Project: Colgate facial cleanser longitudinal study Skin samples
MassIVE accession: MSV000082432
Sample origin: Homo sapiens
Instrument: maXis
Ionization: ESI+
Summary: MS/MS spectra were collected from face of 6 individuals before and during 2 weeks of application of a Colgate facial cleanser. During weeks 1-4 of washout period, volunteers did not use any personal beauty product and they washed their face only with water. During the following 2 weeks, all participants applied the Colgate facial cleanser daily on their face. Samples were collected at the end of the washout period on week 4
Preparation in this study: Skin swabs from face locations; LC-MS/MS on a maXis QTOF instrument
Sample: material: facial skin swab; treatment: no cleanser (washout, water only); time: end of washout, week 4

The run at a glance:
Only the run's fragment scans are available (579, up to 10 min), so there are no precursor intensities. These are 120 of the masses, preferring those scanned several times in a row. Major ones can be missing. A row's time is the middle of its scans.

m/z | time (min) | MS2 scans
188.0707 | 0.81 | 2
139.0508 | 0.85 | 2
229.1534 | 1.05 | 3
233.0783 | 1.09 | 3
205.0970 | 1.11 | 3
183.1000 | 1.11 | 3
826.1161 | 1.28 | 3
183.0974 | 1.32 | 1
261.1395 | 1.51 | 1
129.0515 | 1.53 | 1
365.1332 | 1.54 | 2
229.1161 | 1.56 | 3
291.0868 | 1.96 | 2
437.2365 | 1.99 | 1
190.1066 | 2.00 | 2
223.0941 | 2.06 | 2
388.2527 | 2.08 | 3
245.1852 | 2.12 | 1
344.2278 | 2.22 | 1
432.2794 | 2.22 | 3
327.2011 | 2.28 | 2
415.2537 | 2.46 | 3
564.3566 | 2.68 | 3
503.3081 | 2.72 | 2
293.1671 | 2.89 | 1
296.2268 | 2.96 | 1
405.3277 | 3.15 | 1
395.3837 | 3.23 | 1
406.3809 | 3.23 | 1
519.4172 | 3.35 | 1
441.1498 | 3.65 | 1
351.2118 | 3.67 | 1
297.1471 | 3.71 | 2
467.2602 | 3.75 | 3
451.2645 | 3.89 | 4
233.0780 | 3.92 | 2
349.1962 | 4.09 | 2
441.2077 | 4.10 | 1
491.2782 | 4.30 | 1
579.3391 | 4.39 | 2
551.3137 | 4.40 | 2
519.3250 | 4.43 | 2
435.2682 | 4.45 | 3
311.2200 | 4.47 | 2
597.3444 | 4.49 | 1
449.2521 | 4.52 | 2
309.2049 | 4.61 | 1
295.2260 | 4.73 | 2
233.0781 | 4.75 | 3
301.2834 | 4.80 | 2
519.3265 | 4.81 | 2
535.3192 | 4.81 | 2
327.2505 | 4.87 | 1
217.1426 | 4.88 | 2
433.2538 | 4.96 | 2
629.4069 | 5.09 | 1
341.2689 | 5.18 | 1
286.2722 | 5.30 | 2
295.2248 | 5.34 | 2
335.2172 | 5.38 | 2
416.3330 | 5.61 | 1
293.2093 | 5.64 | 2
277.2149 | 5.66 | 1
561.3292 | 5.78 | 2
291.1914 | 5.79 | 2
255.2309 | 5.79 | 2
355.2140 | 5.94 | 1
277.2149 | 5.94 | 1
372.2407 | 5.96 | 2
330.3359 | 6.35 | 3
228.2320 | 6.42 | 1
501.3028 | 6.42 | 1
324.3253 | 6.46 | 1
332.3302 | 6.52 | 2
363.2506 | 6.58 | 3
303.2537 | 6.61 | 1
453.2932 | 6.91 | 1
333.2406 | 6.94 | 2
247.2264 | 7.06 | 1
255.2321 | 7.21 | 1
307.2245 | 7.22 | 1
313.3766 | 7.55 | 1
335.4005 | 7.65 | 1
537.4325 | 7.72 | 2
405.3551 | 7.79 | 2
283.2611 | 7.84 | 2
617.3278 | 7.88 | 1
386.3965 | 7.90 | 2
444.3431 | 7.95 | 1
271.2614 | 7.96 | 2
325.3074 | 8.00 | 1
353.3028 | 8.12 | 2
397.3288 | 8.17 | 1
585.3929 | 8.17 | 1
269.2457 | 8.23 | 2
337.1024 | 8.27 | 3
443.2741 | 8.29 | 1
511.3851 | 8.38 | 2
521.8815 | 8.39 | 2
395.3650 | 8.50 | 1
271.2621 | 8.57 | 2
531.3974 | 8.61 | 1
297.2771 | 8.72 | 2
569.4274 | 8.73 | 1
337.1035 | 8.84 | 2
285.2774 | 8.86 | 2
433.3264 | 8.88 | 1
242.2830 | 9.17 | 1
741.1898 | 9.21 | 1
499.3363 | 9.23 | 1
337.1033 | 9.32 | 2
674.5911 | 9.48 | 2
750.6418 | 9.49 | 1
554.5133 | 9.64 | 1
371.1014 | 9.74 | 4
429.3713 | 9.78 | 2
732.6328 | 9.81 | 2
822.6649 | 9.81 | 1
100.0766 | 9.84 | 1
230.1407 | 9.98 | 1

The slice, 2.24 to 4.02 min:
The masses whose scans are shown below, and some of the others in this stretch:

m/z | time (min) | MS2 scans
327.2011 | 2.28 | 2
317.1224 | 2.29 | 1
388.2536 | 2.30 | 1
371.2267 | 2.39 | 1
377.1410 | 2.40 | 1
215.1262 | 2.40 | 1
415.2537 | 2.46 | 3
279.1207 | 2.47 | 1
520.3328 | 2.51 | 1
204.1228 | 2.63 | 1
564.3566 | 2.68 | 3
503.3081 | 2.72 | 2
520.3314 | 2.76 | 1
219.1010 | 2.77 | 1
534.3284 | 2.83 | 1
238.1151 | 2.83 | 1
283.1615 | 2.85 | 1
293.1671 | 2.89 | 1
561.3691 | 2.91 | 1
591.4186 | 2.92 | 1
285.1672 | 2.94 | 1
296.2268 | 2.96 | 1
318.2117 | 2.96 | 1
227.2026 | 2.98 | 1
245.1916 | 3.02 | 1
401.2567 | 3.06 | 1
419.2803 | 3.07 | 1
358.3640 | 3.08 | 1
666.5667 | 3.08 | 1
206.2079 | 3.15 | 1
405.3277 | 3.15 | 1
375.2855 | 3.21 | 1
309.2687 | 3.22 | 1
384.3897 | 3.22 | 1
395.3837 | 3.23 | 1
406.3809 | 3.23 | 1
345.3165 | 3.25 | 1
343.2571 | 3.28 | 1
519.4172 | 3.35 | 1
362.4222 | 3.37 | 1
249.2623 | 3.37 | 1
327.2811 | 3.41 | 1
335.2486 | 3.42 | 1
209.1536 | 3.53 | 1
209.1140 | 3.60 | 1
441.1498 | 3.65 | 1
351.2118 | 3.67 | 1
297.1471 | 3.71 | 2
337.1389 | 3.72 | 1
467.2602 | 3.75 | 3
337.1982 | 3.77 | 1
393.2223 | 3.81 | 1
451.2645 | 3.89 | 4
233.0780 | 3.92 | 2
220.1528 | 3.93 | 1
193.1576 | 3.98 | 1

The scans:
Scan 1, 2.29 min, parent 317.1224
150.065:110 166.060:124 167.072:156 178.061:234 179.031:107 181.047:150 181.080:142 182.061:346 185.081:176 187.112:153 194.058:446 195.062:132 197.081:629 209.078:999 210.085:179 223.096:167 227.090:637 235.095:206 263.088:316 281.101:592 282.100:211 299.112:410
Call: The ion is C14H21O8+. A better scan would help confirm this.
Peaks:
299.112 C14H19O7+ (loss of H2O)
281.101 C14H17O6+ (loss of 2 H2O)
235.095 C13H15O4+
227.090 C11H15O5+ (loss of C3H6O3)
223.096 C12H15O4+ (loss of C2H6O4)
197.081 C10H13O4+
187.112 C13H15O+
185.081 C9H13O4+

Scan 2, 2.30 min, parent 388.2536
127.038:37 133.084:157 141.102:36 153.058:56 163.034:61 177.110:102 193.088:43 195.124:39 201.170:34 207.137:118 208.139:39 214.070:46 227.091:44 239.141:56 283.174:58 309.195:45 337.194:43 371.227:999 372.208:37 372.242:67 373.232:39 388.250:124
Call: Ion formula probably C20H35N3NaO3+. A better scan would help confirm this.
Candidates for C20H35N3O3 [M+Na]+, with the chance of each:
CCOC(=O)N1CCCC(N2CCC(C(=O)NC3(C)CCC3)CC2)CC1 0.10
C14:0 N-Acyl Histidine, CCCCCCCCCCCCCC(=O)NC(Cc1cnc[nH]1)C(=O)O 0.04
none of these 0.86
Peaks:
371.227 C20H32N2NaO3+ (loss of NH3)

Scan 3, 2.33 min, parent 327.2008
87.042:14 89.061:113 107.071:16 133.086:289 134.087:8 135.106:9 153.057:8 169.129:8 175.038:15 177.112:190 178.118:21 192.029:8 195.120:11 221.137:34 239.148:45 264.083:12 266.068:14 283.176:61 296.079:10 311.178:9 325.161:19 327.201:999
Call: heptaethylene glycol, OCCOCCOCCOCCOCCOCCOCCO; C14H30O8, [M+H]+. No standard was run. Class: Organooxygen compounds.
Candidates for C14H30O8 [M+H]+, with the chance of each:
heptaethylene glycol, OCCOCCOCCOCCOCCOCCOCCO 0.93
none of these 0.07
Peaks:
327.201 C14H31O8+ precursor
283.176 C12H27O7+ (loss of C2H4O)
239.148 C10H23O6+ (loss of C4H8O2)
221.137 C10H21O5+
177.112 C8H17O4+
133.086 C6H13O3+
107.071 C4H11O3+

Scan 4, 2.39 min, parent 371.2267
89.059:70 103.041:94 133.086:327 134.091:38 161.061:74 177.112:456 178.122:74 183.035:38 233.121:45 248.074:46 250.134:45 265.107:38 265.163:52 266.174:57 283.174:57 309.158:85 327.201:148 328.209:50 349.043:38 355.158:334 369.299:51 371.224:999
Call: The ion is C16H35O9+.
Peaks:
371.224 C16H35O9+ precursor
327.201 C14H31O8+ (loss of C2H4O)
283.174 C12H27O7+ (loss of C4H8O2)
265.163 C12H25O6+
177.112 C8H17O4+
161.061 C10H9O2+
133.086 C6H13O3+
89.059 C4H9O2+

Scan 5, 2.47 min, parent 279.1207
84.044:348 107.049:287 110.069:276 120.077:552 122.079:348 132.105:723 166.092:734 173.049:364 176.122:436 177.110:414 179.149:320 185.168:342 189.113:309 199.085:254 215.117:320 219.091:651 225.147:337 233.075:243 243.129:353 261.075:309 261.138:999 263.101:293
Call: By mass alone: 84.044 C4H6NO+. Possible markers: 84.044 (glutamate or glutamine fragment).

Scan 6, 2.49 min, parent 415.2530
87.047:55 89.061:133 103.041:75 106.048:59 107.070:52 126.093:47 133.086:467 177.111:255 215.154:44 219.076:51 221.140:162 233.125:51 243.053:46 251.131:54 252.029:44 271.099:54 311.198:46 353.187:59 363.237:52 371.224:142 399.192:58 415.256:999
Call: Tentatively Nonaethylene glycol, OCCOCCOCCOCCOCCOCCOCCOCCOCCO (C18H38O10, [M+H]+).
Candidates for C18H38O10 [M+H]+, with the chance of each:
Nonaethylene glycol, OCCOCCOCCOCCOCCOCCOCCOCCOCCO 0.60
OCCOCCOCCOCC(COCCO)COCCOCCOCCO 0.06
OCCOCCOCCOCCOCCOCC(O)CCC(CO)(CO)CO 0.05
none of these 0.29
Peaks:
415.256 C18H39O10+ precursor
371.224 C16H35O9+ (loss of C2H4O)
177.111 C8H17O4+
133.086 C6H13O3+
107.070 C4H11O3+
89.061 C4H9O2+

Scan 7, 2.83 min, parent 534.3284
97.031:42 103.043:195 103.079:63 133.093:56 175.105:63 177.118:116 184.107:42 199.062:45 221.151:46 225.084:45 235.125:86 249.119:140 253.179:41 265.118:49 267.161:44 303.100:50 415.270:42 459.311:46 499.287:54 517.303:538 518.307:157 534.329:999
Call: Ion formula probably C27H44N5O6+.

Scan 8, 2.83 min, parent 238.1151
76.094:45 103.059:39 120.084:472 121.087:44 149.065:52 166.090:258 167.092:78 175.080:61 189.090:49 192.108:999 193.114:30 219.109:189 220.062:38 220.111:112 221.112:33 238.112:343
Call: Ion formula probably C13H17O4+. The selected precursor is its M+1 isotope peak.

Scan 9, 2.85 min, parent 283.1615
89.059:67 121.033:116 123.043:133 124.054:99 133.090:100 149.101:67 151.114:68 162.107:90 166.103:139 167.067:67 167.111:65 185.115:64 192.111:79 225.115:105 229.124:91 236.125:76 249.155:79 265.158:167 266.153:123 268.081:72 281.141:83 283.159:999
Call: By mass alone: 89.059 C4H9O2+. Possible markers: 89.059 (polyethylene glycol unit).

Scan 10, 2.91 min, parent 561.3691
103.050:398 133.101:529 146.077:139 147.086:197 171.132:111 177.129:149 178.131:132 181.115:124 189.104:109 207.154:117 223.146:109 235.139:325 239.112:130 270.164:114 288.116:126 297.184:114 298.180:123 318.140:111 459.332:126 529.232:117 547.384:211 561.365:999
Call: By mass alone: 133.101 C10H13+.

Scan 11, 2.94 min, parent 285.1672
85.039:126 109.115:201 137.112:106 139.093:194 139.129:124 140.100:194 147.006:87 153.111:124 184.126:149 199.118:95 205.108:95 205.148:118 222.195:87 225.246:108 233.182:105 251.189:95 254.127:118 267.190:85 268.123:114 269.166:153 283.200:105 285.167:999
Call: Mass differences fit CH5N to 254.127. By mass alone: 85.039 C3H5N2O+.

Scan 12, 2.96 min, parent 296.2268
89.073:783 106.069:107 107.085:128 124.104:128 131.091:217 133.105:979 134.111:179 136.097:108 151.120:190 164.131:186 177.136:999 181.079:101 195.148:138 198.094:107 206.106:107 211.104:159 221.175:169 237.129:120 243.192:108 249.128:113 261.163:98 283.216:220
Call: No annotation.

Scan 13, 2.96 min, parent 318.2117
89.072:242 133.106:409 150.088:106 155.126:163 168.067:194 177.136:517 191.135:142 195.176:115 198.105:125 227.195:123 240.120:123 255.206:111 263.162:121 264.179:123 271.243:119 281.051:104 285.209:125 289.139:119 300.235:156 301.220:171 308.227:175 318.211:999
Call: Mass differences fit 3 H2O to 264.179. By mass alone: 89.072 C3H9N2O+.

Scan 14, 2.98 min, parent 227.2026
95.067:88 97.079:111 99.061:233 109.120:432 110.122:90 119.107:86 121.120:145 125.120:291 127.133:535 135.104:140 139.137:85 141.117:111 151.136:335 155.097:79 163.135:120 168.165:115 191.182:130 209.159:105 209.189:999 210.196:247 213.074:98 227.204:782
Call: Mass differences fit 2 H2O to 191.182.

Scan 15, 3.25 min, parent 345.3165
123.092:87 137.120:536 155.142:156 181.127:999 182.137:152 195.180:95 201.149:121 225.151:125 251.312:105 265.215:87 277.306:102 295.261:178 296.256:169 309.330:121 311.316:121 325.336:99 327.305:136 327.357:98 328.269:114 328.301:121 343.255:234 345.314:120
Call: Mass differences fit H2O to 327.305. By mass alone: 123.092 C7H11N2+.

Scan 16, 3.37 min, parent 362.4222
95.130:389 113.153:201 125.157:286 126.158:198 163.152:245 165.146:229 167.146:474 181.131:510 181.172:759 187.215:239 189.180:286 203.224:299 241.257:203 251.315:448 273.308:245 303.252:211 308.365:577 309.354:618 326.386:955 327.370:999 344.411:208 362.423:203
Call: Mass differences fit H2O to 344.411.

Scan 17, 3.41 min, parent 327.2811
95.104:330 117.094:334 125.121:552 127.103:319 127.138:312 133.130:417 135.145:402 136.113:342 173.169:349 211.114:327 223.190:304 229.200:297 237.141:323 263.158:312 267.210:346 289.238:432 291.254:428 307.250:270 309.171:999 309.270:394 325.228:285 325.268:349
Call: Mass differences fit H2O to 309.270.

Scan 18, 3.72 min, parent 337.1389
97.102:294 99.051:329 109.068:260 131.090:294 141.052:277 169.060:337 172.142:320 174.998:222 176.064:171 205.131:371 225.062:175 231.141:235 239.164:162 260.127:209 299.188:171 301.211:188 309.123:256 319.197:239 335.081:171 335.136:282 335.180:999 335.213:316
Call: Ion formula probably C19H22NaO4+. This ion alone may not settle the call.

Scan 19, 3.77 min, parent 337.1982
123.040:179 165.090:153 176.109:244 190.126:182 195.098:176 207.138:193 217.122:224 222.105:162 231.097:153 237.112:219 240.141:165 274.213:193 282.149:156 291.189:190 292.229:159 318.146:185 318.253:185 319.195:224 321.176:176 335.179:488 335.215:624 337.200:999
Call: Ion formula probably C17H30NaO5+. This spectrum alone may not be enough to confirm it.

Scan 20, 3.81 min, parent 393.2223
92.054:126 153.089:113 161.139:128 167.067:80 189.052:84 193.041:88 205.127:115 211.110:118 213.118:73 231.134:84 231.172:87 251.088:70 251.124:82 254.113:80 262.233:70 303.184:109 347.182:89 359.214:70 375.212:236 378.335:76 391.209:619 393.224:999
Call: Ion formula probably C20H34NaO6+. A better scan would help confirm this.

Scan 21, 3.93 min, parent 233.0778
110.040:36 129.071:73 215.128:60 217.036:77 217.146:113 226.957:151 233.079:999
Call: The ion is C11H14NaO4+. A better scan would help confirm this.

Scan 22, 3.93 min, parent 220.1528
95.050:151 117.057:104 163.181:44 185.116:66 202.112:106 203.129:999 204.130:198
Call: Ion formula probably C10H22NO4+.
Candidates for C10H18O4 [M+NH4]+, with the chance of each:
CC1(CCC2(C)OCCO2)OCCO1 0.12
none of these 0.88
Peaks:
203.129 C10H19O4+ (loss of NH3)
185.116 C10H17O3+ (loss of H2O + NH3)
95.050 C6H7O+

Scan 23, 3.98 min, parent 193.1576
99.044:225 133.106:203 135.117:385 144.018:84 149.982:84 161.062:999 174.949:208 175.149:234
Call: Ion C13H21O+, likely [M+H]+ of C13H20O; structure open.

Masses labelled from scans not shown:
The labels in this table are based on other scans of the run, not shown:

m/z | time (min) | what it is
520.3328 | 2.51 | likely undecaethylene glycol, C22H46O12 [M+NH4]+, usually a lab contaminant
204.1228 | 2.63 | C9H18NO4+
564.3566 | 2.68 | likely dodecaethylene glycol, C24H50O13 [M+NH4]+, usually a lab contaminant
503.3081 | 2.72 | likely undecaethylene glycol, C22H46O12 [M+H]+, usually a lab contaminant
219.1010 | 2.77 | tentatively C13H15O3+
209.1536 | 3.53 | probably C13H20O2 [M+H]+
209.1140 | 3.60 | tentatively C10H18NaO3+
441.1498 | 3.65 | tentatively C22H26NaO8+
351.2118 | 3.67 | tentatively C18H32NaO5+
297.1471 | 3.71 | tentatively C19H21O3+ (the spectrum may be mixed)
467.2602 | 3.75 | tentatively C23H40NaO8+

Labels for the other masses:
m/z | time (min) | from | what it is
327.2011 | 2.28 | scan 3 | heptaethylene glycol, C14H30O8 [M+H]+, usually a lab contaminant
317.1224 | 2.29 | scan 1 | probably C14H21O8+
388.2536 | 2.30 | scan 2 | tentatively C20H35N3NaO3+
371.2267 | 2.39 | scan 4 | C16H35O9+
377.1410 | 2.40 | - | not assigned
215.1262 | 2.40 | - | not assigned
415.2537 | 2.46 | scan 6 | tentatively Nonaethylene glycol, C18H38O10 [M+H]+, usually a lab contaminant
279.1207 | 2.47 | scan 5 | not assigned
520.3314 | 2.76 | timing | probably [M+NH4]+ of the molecule that gives 503.3081 (likely undecaethylene glycol), usually a lab contaminant
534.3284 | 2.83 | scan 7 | tentatively C27H44N5O6+
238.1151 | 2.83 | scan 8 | perhaps an isotope peak of C13H17O4+
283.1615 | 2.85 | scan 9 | not assigned
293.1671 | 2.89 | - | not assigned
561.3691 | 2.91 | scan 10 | not assigned
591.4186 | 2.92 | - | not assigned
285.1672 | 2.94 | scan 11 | not assigned
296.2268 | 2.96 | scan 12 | not assigned
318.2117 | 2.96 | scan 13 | not assigned
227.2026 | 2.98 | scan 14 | not assigned
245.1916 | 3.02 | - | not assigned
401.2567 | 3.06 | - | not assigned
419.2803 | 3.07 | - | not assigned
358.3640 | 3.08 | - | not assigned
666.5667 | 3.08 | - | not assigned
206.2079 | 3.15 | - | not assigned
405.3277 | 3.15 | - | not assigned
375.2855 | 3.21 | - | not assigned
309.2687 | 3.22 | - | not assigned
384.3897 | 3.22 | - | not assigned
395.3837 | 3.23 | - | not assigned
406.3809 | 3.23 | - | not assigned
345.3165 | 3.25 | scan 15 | not assigned
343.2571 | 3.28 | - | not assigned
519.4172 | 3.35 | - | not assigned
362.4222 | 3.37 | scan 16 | not assigned
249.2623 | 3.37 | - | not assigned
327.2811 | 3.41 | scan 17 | not assigned
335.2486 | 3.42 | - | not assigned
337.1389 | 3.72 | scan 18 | tentatively C19H22NaO4+
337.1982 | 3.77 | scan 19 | tentatively C17H30NaO5+
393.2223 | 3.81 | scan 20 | tentatively C20H34NaO6+
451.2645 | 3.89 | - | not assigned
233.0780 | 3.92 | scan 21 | probably C11H14NaO4+
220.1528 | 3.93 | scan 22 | tentatively C10H22NO4+
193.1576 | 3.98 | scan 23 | probably C13H20O [M+H]+

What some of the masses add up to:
- At 2.72 min, 2 masses probably come from one molecule, likely undecaethylene glycol (C22H46O12), usually a lab contaminant: 503.3081 [M+H]+ and 520.3314 [M+NH4]+.